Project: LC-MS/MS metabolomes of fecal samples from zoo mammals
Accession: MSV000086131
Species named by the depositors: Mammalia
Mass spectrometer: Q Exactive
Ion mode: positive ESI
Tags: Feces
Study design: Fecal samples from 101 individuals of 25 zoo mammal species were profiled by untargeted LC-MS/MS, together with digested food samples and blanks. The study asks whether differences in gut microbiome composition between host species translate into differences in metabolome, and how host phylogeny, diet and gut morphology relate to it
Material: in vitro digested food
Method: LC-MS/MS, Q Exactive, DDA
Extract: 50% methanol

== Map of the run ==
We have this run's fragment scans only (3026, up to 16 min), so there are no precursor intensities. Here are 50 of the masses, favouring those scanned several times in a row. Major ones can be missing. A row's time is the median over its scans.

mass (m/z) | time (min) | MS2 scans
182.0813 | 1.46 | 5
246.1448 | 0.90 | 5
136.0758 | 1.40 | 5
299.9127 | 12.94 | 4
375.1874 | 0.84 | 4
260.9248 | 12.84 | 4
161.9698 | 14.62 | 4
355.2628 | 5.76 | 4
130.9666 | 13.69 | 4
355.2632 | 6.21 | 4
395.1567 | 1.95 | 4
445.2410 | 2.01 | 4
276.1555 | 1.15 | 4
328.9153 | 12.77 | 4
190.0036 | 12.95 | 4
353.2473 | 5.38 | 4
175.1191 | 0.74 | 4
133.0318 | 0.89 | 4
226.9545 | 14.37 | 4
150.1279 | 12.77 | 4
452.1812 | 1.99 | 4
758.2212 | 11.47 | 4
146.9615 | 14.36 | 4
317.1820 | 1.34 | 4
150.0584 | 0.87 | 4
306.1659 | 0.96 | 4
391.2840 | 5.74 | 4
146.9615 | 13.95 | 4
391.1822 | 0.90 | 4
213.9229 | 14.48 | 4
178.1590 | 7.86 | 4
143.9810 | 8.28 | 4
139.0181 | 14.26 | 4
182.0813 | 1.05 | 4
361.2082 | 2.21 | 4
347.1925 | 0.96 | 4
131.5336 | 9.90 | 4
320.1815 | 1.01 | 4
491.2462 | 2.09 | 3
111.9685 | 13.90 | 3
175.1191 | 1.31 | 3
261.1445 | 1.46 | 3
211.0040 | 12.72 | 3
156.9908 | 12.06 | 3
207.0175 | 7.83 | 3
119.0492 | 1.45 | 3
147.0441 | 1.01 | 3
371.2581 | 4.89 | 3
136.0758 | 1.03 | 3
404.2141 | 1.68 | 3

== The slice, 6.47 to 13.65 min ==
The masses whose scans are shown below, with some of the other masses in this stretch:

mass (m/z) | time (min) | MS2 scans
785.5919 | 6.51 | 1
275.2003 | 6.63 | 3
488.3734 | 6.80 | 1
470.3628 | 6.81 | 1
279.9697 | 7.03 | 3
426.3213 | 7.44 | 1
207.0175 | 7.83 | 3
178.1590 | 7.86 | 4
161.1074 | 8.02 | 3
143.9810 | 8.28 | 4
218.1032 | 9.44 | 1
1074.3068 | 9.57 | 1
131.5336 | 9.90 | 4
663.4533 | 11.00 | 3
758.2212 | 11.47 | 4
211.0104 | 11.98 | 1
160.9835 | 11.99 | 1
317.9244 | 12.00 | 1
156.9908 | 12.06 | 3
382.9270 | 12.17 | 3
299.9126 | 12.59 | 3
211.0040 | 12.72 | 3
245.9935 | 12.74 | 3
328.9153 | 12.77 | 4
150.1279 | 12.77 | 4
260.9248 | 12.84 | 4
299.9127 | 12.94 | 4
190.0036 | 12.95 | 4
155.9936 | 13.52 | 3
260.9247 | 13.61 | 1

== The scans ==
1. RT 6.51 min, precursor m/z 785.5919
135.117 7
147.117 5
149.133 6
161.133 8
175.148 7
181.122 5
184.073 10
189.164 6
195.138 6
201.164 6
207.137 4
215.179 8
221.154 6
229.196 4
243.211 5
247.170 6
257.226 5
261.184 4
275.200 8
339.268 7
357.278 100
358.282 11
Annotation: Ion formula C48H81O8+; adduct and structure open. Likely class: Steroids and steroid derivatives.
Annotated peaks:
  135.117: C10H15+
  147.117: C11H15+
  149.133: C11H17+
  161.133: C12H17+
  175.148: C13H19+
  181.122: C11H17O2+
  189.164: C14H21+
  195.138: C12H19O2+
  201.164: C15H21+
  207.137: C13H19O2+
  215.179: C16H23+
  221.154: C14H21O2+
  243.211: C18H27+
  247.170: C16H23O2+
  257.226: C19H29+
  261.184: C17H25O2+
  275.200: C18H27O2+
  339.268: C24H35O+
  357.278: C24H37O2+

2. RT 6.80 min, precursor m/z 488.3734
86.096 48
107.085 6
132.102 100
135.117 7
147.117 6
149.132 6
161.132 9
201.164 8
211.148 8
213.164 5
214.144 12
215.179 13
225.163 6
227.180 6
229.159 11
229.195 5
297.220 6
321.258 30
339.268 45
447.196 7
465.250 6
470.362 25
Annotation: Tentatively leucinodeoxycholic acid, CC(C)CC(NC(=O)CCC(C)C1CCC2C3CCC4CC(O)CCC4(C)C3CC(O)C12C)C(=O)O or a related isomer (C30H51NO5, [M+H-H2O]+). Likely class: Steroids and steroid derivatives.
Annotated peaks:
  86.096: C5H12N+
  107.085: C8H11+
  132.102: C6H14NO2+
  135.117: C10H15+
  147.117: C11H15+
  149.132: C11H17+
  161.132: C12H17+
  201.164: C15H21+
  211.148: C16H19+
  213.164: C16H21+
  214.144: C11H20NO3+
  215.179: C16H23+
  225.163: C17H21+
  227.180: C17H23+
  229.159: C16H21O+
  229.195: C17H25+
  297.220: C21H29O+
  339.268: C24H35O+
  470.362: C30H48NO3+ (loss of H2O)

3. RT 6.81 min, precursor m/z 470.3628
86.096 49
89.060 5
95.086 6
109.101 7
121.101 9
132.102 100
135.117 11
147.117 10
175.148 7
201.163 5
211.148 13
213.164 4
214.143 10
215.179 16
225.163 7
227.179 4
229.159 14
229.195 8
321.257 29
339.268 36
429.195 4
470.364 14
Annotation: Elutes with scan 2, and together they fit one molecule, C30H51NO5, as [M+H-H2O]+ there and [M+H-2H2O]+ here. The ion is then C30H48NO3+.
Annotated peaks:
  86.096: C5H12N+
  95.086: C7H11+
  109.101: C8H13+
  121.101: C9H13+
  132.102: C6H14NO2+
  135.117: C10H15+
  147.117: C11H15+
  175.148: C13H19+
  211.148: C16H19+
  213.164: C16H21+
  214.143: C11H20NO3+
  215.179: C16H23+
  225.163: C17H21+
  227.179: C17H23+
  229.159: C16H21O+
  229.195: C17H25+
  321.257: C24H33+
  339.268: C24H35O+
  470.364: C30H48NO3+ (precursor)

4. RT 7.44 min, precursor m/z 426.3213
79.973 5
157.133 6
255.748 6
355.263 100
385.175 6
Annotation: Ion formula C24H44NO5+; adduct and structure open. Likely class: Steroids and steroid derivatives.
Candidates for C24H40O5 [M+NH4]+, with the chance of each:
  1beta,3alpha,7alpha-Trihydroxy-5beta-cholan-24-oic Acid, CC(CCC(=O)O)C1CCC2C3C(O)CC4CC(O)CC(O)C4(C)C3CCC12C (0.12)
  Haemulcholate, CC(C(O)CC(=O)O)C1CCC2C3C(O)CC4CC(O)CCC4(C)C3CCC12C (0.06)
  avicholic acid, CC(CCC(=O)O)C1C(O)CC2C3C(O)CC4CC(O)CCC4(C)C3CCC21C (0.04)
  CC(CCC(=O)O)C1(O)CCC2C3C(O)CC4CC(O)CCC4(C)C3CCC21C (0.04)
  other (0.74)
Annotated peaks:
  355.263: C24H35O2+

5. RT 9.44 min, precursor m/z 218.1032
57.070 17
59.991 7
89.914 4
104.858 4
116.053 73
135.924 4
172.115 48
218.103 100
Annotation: Likely formula C10H19NS2 ([M+H]+, ion C10H20NS2+).
Annotated peaks:
  57.070: C4H9+
  59.991: CH2NS+
  116.053: C5H10NS+
  172.115: C9H18NS+ (loss of CH2S)
  218.103: C10H20NS2+ (precursor)

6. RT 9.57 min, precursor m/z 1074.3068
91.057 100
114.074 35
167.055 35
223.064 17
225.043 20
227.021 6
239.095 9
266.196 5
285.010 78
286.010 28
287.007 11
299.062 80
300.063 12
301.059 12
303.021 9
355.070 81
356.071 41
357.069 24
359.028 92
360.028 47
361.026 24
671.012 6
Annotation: Reads as siloxane background ion.

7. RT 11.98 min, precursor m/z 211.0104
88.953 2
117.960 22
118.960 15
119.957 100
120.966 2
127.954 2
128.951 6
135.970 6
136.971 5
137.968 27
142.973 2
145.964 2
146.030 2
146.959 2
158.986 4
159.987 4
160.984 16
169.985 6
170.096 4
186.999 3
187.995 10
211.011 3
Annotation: Reads as inorganic or metal-containing ion.

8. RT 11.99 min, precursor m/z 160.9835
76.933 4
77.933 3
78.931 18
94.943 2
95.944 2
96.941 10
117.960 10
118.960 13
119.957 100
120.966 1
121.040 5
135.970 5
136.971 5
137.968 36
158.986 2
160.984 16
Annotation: Reads as inorganic or metal-containing ion.

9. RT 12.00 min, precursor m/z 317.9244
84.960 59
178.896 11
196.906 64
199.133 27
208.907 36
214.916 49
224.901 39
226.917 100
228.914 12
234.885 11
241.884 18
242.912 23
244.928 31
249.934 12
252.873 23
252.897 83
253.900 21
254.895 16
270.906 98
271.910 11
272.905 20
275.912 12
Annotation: Reads as inorganic or metal-containing ion.

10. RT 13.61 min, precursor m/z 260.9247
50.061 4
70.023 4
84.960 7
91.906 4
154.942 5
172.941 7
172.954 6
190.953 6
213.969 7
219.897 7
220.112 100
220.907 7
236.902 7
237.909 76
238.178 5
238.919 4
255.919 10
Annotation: Reads as inorganic or metal-containing ion.

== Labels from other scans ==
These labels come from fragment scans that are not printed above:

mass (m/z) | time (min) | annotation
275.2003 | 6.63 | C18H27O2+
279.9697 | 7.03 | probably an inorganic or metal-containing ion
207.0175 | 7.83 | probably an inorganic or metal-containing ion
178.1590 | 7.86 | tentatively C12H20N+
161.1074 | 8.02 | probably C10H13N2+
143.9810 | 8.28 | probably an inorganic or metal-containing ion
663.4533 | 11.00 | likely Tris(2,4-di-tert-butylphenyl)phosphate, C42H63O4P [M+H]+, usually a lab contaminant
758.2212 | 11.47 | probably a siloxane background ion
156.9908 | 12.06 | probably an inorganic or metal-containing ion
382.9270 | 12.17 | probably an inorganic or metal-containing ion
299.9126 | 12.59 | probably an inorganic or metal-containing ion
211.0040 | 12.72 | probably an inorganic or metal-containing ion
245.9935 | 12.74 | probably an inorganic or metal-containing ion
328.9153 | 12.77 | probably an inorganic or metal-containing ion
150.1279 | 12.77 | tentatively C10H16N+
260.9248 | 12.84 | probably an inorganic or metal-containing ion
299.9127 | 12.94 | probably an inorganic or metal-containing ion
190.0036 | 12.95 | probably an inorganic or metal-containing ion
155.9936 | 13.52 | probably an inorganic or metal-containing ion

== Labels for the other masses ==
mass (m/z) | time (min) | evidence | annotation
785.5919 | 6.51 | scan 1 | C48H81O8+
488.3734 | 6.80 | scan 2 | tentatively leucinodeoxycholic acid or an isomer, C30H51NO5 [M+H-H2O]+
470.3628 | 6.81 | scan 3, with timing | probably [M+H-2H2O]+ of the molecule that gives 488.3734 (tentatively leucinodeoxycholic acid or an isomer)
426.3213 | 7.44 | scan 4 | C24H44NO5+
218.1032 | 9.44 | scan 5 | probably C10H19NS2 [M+H]+
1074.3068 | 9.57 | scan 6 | probably a siloxane background ion
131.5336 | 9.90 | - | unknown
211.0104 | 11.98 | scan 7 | probably an inorganic or metal-containing ion
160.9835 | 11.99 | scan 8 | probably an inorganic or metal-containing ion
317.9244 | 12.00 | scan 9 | probably an inorganic or metal-containing ion
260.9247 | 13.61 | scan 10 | probably an inorganic or metal-containing ion

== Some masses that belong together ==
- At 6.80 min, 2 masses probably come from one molecule, tentatively leucinodeoxycholic acid or an isomer (C30H51NO5): 488.3734 [M+H-H2O]+ and 470.3628 [M+H-2H2O]+.